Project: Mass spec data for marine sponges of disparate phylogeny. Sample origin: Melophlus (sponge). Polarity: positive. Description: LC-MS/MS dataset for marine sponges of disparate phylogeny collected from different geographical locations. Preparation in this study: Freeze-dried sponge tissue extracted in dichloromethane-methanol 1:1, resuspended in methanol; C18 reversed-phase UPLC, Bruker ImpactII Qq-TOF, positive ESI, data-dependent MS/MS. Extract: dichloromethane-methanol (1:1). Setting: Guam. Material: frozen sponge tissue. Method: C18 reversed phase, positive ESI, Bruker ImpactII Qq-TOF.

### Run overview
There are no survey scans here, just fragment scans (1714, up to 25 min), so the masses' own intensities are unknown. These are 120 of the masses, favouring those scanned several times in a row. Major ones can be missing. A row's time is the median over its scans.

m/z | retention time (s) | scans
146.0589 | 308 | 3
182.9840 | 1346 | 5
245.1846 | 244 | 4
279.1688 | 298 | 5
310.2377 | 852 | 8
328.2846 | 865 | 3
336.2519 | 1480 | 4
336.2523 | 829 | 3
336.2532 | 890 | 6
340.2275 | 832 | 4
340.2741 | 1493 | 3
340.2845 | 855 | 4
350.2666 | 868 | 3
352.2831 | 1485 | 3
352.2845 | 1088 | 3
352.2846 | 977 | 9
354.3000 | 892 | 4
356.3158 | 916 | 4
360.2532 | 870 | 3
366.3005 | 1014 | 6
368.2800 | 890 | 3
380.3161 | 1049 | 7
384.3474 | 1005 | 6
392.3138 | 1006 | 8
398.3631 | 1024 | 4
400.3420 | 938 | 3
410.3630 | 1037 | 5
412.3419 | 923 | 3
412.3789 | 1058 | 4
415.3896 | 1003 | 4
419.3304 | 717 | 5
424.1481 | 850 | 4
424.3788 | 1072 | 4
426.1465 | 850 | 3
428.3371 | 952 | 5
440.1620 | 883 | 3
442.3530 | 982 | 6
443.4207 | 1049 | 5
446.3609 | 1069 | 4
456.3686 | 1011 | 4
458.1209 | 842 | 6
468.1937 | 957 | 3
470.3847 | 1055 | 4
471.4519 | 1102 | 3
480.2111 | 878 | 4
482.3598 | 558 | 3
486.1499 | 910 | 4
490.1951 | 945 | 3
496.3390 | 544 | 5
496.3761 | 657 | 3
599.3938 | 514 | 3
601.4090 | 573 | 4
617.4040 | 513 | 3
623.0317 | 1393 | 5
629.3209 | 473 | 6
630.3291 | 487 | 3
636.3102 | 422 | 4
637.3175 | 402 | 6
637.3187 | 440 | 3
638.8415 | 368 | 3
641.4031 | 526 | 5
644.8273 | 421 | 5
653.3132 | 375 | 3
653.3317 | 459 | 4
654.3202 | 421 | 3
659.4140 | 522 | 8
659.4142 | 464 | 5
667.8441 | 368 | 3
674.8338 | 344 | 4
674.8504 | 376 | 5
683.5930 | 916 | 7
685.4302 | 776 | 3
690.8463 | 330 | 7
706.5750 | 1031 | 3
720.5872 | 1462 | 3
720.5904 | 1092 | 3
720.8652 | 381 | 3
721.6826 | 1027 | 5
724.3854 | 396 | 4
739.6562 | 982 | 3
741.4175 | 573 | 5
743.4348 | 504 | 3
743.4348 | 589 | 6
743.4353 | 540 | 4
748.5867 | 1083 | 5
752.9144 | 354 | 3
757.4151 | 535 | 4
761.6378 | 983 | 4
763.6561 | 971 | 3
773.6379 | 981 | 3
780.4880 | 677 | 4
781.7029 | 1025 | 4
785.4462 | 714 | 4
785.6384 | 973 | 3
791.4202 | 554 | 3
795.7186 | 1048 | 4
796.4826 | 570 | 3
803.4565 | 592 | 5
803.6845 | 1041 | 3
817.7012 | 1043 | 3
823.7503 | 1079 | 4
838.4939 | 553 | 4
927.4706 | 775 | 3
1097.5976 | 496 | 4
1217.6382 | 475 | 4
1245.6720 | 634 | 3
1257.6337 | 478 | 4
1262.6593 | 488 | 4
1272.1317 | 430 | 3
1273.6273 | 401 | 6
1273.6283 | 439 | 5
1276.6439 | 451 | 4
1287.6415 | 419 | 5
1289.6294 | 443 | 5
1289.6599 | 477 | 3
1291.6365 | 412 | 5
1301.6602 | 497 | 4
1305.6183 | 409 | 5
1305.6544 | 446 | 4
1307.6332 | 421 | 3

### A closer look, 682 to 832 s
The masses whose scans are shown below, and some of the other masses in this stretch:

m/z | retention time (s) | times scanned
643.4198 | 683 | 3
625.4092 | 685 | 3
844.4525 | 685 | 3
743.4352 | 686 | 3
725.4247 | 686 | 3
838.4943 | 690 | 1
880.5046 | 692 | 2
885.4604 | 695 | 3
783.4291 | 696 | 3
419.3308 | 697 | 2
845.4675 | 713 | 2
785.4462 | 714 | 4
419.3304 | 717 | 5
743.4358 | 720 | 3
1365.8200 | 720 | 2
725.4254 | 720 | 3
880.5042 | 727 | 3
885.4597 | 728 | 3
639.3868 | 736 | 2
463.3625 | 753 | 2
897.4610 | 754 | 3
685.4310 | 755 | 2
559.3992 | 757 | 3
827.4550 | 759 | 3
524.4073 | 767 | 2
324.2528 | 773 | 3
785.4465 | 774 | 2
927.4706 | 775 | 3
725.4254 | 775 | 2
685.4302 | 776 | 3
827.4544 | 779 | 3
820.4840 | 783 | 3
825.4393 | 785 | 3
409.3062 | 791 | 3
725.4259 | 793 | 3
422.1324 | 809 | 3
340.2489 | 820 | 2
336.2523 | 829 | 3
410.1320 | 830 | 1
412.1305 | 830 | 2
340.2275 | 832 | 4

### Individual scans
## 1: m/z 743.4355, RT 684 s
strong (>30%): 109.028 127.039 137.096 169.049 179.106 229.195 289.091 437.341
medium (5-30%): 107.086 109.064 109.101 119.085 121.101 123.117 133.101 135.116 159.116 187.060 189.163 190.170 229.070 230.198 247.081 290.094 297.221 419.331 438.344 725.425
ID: The ion is C42H63O11+. (p = 0.93).
Peak assignments: 107.086 C8H11+ | 109.028 C6H5O2+ | 109.064 C7H9O+ | 109.101 C8H13+ | 119.085 C9H11+ | 121.101 C9H13+ | 123.117 C9H15+ | 127.039 C6H7O3+ | 133.101 C10H13+ | 135.116 C10H15+ | 137.096 C9H13O+ | 159.116 C12H15+ | 169.049 C8H9O4+ | 179.106 C11H15O2+ | 187.060 C8H11O5+ | 189.163 C14H21+ | 229.070 C10H13O6+ | 229.195 C17H25+ | 247.081 C10H15O7+ | 289.091 C12H17O8+ | 297.221 C21H29O+ | 419.331 C30H43O+ | 437.341 C30H45O2+ | 725.425 C42H61O10+ (H2O lost)

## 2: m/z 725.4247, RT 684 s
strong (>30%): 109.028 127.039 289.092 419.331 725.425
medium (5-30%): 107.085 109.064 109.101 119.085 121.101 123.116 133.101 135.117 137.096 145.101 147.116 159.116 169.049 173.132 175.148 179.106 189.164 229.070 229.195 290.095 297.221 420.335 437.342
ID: The ion is C42H61O10+. (p = 0.94).
Peak assignments: 107.085 C8H11+ | 109.028 C6H5O2+ | 109.064 C7H9O+ | 109.101 C8H13+ | 119.085 C9H11+ | 121.101 C9H13+ | 123.116 C9H15+ | 127.039 C6H7O3+ | 133.101 C10H13+ | 135.117 C10H15+ | 137.096 C9H13O+ | 145.101 C11H13+ | 147.116 C11H15+ | 159.116 C12H15+ | 169.049 C8H9O4+ | 173.132 C13H17+ | 175.148 C13H19+ | 179.106 C11H15O2+ | 189.164 C14H21+ | 229.070 C10H13O6+ | 229.195 C17H25+ | 289.092 C12H17O8+ | 297.221 C21H29O+ | 419.331 C30H43O+ | 437.342 C30H45O2+ | 725.425 precursor

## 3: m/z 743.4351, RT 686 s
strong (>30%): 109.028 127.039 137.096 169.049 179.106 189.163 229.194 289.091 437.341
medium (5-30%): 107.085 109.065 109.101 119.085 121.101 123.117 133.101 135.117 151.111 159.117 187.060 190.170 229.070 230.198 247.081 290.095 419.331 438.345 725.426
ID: The ion is C42H63O11+. (p = 0.93).
Peak assignments: 107.085 C8H11+ | 109.028 C6H5O2+ | 109.065 C7H9O+ | 109.101 C8H13+ | 119.085 C9H11+ | 121.101 C9H13+ | 123.117 C9H15+ | 127.039 C6H7O3+ | 133.101 C10H13+ | 135.117 C10H15+ | 137.096 C9H13O+ | 151.111 C10H15O+ | 159.117 C12H15+ | 169.049 C8H9O4+ | 179.106 C11H15O2+ | 187.060 C8H11O5+ | 189.163 C14H21+ | 229.070 C10H13O6+ | 229.194 C17H25+ | 247.081 C10H15O7+ | 289.091 C12H17O8+ | 419.331 C30H43O+ | 437.341 C30H45O2+ | 725.426 C42H61O10+ (H2O lost)

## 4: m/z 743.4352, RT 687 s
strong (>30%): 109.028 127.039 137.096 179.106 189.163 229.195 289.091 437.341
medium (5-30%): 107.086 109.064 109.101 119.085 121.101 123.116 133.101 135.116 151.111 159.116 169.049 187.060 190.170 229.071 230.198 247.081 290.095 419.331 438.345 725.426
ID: The ion is C42H63O11+. (p = 0.93).
Peak assignments: 107.086 C8H11+ | 109.028 C6H5O2+ | 109.064 C7H9O+ | 109.101 C8H13+ | 119.085 C9H11+ | 121.101 C9H13+ | 123.116 C9H15+ | 127.039 C6H7O3+ | 133.101 C10H13+ | 135.116 C10H15+ | 137.096 C9H13O+ | 151.111 C10H15O+ | 159.116 C12H15+ | 169.049 C8H9O4+ | 179.106 C11H15O2+ | 187.060 C8H11O5+ | 189.163 C14H21+ | 229.071 C10H13O6+ | 229.195 C17H25+ | 247.081 C10H15O7+ | 289.091 C12H17O8+ | 419.331 C30H43O+ | 437.341 C30H45O2+ | 725.426 C42H61O10+ (H2O lost)

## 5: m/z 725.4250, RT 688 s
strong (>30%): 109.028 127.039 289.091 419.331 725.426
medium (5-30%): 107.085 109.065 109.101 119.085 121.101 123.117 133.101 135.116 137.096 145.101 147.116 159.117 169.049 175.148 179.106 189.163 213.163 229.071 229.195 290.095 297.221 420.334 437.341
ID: The ion is C42H61O10+. (p = 0.94).
Peak assignments: 107.085 C8H11+ | 109.028 C6H5O2+ | 109.065 C7H9O+ | 109.101 C8H13+ | 119.085 C9H11+ | 121.101 C9H13+ | 123.117 C9H15+ | 127.039 C6H7O3+ | 133.101 C10H13+ | 135.116 C10H15+ | 137.096 C9H13O+ | 145.101 C11H13+ | 147.116 C11H15+ | 159.117 C12H15+ | 169.049 C8H9O4+ | 175.148 C13H19+ | 179.106 C11H15O2+ | 189.163 C14H21+ | 213.163 C16H21+ | 229.071 C10H13O6+ | 229.195 C17H25+ | 289.091 C12H17O8+ | 297.221 C21H29O+ | 419.331 C30H43O+ | 437.341 C30H45O2+ | 725.426 precursor

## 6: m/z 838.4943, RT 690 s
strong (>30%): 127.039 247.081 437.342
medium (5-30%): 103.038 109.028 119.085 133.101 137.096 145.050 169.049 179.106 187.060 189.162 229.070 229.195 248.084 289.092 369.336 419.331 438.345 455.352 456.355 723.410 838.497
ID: Ion C44H72NO14+, likely [M+NH4]+ of C44H68O14; structure open. (p = 0.96). Class: Prenol lipids.
Peak assignments: 103.038 C4H7O3+ | 109.028 C6H5O2+ | 119.085 C9H11+ | 127.039 C6H7O3+ | 133.101 C10H13+ | 137.096 C9H13O+ | 145.050 C6H9O4+ | 169.049 C8H9O4+ | 179.106 C11H15O2+ | 187.060 C8H11O5+ | 189.162 C14H21+ | 229.070 C10H13O6+ | 229.195 C17H25+ | 247.081 C10H15O7+ | 289.092 C12H17O8+ | 369.336 C23H45O3+ | 419.331 C30H43O+ | 437.342 C30H45O2+ | 455.352 C30H47O3+ | 723.410 C42H59O10+ | 838.497 precursor

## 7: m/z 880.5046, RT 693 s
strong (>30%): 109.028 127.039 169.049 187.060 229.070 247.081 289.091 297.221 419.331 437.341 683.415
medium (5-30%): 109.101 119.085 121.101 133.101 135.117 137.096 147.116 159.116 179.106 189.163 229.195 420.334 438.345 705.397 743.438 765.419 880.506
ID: Ion C46H74NO15+, likely [M+NH4]+ of C46H70O15; structure open. (p = 0.98). Class: Prenol lipids.
Peak assignments: 109.028 C6H5O2+ | 109.101 C8H13+ | 119.085 C9H11+ | 121.101 C9H13+ | 127.039 C6H7O3+ | 133.101 C10H13+ | 135.117 C10H15+ | 137.096 C9H13O+ | 147.116 C11H15+ | 159.116 C12H15+ | 169.049 C8H9O4+ | 179.106 C11H15O2+ | 187.060 C8H11O5+ | 189.163 C14H21+ | 229.070 C10H13O6+ | 229.195 C17H25+ | 247.081 C10H15O7+ | 289.091 C12H17O8+ | 297.221 C21H29O+ | 419.331 C30H43O+ | 437.341 C30H45O2+ | 743.438 C42H63O11+ | 765.419 C44H61O11+ | 880.506 precursor

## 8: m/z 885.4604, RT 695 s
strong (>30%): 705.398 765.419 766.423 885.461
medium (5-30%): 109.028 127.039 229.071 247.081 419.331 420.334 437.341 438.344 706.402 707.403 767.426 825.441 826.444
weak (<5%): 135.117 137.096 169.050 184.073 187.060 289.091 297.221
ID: Appears at about the same time as scan 7, and together they fit one molecule, C46H70O15, as [M+NH4]+ there and [M+Na]+ here. The ion is then C46H70NaO15+.
Peak assignments: 109.028 C6H5O2+ | 127.039 C6H7O3+ | 135.117 C10H15+ | 137.096 C9H13O+ | 169.050 C8H9O4+ | 187.060 C8H11O5+ | 229.071 C10H13O6+ | 247.081 C10H15O7+ | 289.091 C12H17O8+ | 297.221 C21H29O+ | 419.331 C30H43O+ | 437.341 C30H45O2+ | 705.398 C40H58NaO9+ | 885.461 precursor

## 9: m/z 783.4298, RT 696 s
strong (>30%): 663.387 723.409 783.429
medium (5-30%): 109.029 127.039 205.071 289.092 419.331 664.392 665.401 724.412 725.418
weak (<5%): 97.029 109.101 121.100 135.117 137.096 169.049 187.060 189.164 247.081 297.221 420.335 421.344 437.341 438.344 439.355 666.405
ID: Ion C42H64NaO12+, likely [M+Na]+ of C42H64O12; structure open. (p = 0.95).
Peak assignments: 97.029 C5H5O2+ | 109.029 C6H5O2+ | 109.101 C8H13+ | 121.100 C9H13+ | 127.039 C6H7O3+ | 135.117 C10H15+ | 137.096 C9H13O+ | 169.049 C8H9O4+ | 187.060 C8H11O5+ | 189.164 C14H21+ | 205.071 C8H13O6+ | 247.081 C10H15O7+ | 289.092 C12H17O8+ | 297.221 C21H29O+ | 419.331 C30H43O+ | 437.341 C30H45O2+ | 783.429 precursor

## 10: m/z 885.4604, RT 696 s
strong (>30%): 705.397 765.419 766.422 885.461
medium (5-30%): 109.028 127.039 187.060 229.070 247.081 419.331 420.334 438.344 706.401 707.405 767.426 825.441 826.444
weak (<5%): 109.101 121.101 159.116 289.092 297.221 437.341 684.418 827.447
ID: Elutes with scan 7, and the two masses fit one molecule, C46H70O15, as [M+NH4]+ there and [M+Na]+ here. The ion is then C46H70NaO15+.
Peak assignments: 109.028 C6H5O2+ | 109.101 C8H13+ | 121.101 C9H13+ | 127.039 C6H7O3+ | 159.116 C12H15+ | 187.060 C8H11O5+ | 229.070 C10H13O6+ | 247.081 C10H15O7+ | 289.092 C12H17O8+ | 297.221 C21H29O+ | 419.331 C30H43O+ | 437.341 C30H45O2+ | 705.397 C40H58NaO9+ | 885.461 precursor

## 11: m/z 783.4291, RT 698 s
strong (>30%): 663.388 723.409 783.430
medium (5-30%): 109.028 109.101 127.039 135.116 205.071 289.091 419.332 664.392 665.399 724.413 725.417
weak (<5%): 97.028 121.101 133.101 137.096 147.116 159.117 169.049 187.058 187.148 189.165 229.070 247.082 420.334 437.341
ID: Ion C42H64NaO12+, likely [M+Na]+ of C42H64O12; structure open. (p = 0.94).
Peak assignments: 97.028 C5H5O2+ | 109.028 C6H5O2+ | 109.101 C8H13+ | 121.101 C9H13+ | 127.039 C6H7O3+ | 133.101 C10H13+ | 135.116 C10H15+ | 137.096 C9H13O+ | 147.116 C11H15+ | 159.117 C12H15+ | 169.049 C8H9O4+ | 187.148 C14H19+ | 189.165 C14H21+ | 205.071 C8H13O6+ | 229.070 C10H13O6+ | 247.082 C10H15O7+ | 289.091 C12H17O8+ | 419.332 C30H43O+ | 437.341 C30H45O2+ | 783.430 precursor

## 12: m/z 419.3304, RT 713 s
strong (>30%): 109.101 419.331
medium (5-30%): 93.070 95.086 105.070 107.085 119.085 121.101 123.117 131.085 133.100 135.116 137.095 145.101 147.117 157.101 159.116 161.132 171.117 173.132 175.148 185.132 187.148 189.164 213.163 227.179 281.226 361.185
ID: Ion formula probably C30H43O+. (p = 0.76).
Peak assignments: 93.070 C7H9+ | 95.086 C7H11+ | 105.070 C8H9+ | 107.085 C8H11+ | 109.101 C8H13+ | 119.085 C9H11+ | 121.101 C9H13+ | 123.117 C9H15+ | 131.085 C10H11+ | 133.100 C10H13+ | 135.116 C10H15+ | 137.095 C9H13O+ | 145.101 C11H13+ | 147.117 C11H15+ | 157.101 C12H13+ | 159.116 C12H15+ | 161.132 C12H17+ | 171.117 C13H15+ | 173.132 C13H17+ | 175.148 C13H19+ | 185.132 C14H17+ | 187.148 C14H19+ | 189.164 C14H21+ | 213.163 C16H21+ | 227.179 C17H23+ | 281.226 C21H29+ | 419.331 precursor

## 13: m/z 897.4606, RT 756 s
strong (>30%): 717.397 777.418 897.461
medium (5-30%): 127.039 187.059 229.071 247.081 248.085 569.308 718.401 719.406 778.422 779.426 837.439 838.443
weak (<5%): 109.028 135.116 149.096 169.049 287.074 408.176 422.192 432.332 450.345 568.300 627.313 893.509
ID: Mass differences fit C2H4O2 to 837.439, C6H12O6 to 717.397. By mass alone: 149.096 C10H13O+.

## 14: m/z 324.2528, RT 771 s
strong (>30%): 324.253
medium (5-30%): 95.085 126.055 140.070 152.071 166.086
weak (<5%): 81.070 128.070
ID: Ion C19H34NO3+, likely [M+H]+ of C19H33NO3; structure open. (p = 0.87).
Ranked candidates for C19H33NO3 [M+H]+: 0.05 melophlin B, CCCCCCCCC(C)CCC(O)=C1C(=O)C(C)N(C)C1=O | 0.05 CC(C)CCCCCCCCCCC(O)=C1C(=O)CN(C)C1=O | 0.04 Melophlin C, CCCCCCCC(C)CCCC(O)=C1C(=O)C(C)N(C)C1=O | 0.86 other
Peak assignments: 81.070 C6H9+ | 95.085 C7H11+ | 126.055 C6H8NO2+ | 128.070 C6H10NO2+ | 140.070 C7H10NO2+ | 152.071 C8H10NO2+ | 166.086 C9H12NO2+ | 324.253 precursor

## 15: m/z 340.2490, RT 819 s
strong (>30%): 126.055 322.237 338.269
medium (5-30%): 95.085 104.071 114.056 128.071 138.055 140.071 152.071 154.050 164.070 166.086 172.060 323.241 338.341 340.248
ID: Ion C19H34NO4+, likely [M+H]+ of C19H33NO4; structure open. (p = 0.77).
Peak assignments: 95.085 C7H11+ | 104.071 C4H10NO2+ | 114.056 C5H8NO2+ | 126.055 C6H8NO2+ | 128.071 C6H10NO2+ | 138.055 C7H8NO2+ | 140.071 C7H10NO2+ | 152.071 C8H10NO2+ | 154.050 C7H8NO3+ | 164.070 C9H10NO2+ | 166.086 C9H12NO2+ | 172.060 C7H10NO4+ | 322.237 C19H32NO3+ (H2O lost) | 340.248 precursor

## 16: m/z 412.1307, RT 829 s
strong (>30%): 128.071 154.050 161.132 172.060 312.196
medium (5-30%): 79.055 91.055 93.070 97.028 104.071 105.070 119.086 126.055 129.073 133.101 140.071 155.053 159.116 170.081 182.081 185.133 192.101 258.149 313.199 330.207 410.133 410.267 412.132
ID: By mass alone: 161.132 C12H17+, 159.116 C12H15+, 133.101 C10H13+, 126.055 C6H8NO2+, 119.086 C9H11+, 105.070 C8H9+, 104.071 C4H10NO2+, 93.070 C7H9+, 91.055 C7H7+, 79.055 C6H7+.

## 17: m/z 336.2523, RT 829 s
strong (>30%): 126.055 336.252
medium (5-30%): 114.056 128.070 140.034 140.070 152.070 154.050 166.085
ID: Ion C20H34NO3+, likely [M+H]+ of C20H33NO3; structure open. (p = 0.83).
Peak assignments: 114.056 C5H8NO2+ | 126.055 C6H8NO2+ | 128.070 C6H10NO2+ | 140.034 C6H6NO3+ | 140.070 C7H10NO2+ | 152.070 C8H10NO2+ | 154.050 C7H8NO3+ | 166.085 C9H12NO2+ | 336.252 precursor

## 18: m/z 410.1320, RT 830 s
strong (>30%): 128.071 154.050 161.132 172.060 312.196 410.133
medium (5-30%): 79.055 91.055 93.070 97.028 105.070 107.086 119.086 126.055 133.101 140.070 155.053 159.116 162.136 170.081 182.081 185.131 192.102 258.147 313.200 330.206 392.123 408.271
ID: By mass alone: 161.132 C12H17+, 159.116 C12H15+, 133.101 C10H13+, 126.055 C6H8NO2+, 119.086 C9H11+, 107.086 C8H11+, 105.070 C8H9+, 93.070 C7H9+, 91.055 C7H7+, 79.055 C6H7+.

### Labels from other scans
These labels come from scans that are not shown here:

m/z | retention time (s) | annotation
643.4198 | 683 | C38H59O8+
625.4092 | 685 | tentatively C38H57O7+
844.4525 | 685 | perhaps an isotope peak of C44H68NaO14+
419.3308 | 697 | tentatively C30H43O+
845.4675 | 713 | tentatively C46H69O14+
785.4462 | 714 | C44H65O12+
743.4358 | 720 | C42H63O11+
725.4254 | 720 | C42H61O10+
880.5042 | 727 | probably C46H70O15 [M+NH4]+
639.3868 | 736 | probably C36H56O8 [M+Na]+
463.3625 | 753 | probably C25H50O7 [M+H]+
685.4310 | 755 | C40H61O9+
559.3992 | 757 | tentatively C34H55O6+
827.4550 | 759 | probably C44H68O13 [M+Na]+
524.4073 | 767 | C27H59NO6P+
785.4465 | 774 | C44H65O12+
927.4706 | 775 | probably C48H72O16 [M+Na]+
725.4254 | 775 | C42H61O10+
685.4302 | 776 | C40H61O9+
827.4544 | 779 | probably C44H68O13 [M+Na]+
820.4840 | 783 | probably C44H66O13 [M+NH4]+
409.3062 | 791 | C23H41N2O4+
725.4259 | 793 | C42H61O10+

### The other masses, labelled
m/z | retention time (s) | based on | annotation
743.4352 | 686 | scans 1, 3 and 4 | C42H63O11+
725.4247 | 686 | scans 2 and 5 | C42H61O10+
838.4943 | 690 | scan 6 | probably C44H68O14 [M+NH4]+
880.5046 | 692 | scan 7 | probably C46H70O15 [M+NH4]+
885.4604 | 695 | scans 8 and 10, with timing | probably [M+Na]+ of the molecule that gives 880.5046 (C46H70O15)
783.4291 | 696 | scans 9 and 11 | probably C42H64O12 [M+Na]+
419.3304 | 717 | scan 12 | tentatively C30H43O+
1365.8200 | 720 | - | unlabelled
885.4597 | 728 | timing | probably [M+Na]+ of the molecule that gives 880.5042 (C46H70O15)
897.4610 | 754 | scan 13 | unlabelled
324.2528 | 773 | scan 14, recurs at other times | probably C19H33NO3 [M+H]+ (perhaps background, or a peak's tail)
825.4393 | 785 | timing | probably [M+Na]+ of the molecule that gives 820.4840 (C44H66O13)
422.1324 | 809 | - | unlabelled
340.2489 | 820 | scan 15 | probably C19H33NO4 [M+H]+
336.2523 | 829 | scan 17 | probably C20H33NO3 [M+H]+
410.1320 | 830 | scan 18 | unlabelled
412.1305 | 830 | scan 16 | unlabelled
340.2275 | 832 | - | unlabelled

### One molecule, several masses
- At 692 s, 2 masses probably come from one molecule, C46H70O15: 880.5046 [M+NH4]+ and 885.4604 [M+Na]+.
- At 727 s, 2 masses probably come from one molecule, C46H70O15: 880.5042 [M+NH4]+ and 885.4597 [M+Na]+.
- At 783 s, 2 masses probably come from one molecule, C44H66O13: 820.4840 [M+NH4]+ and 825.4393 [M+Na]+.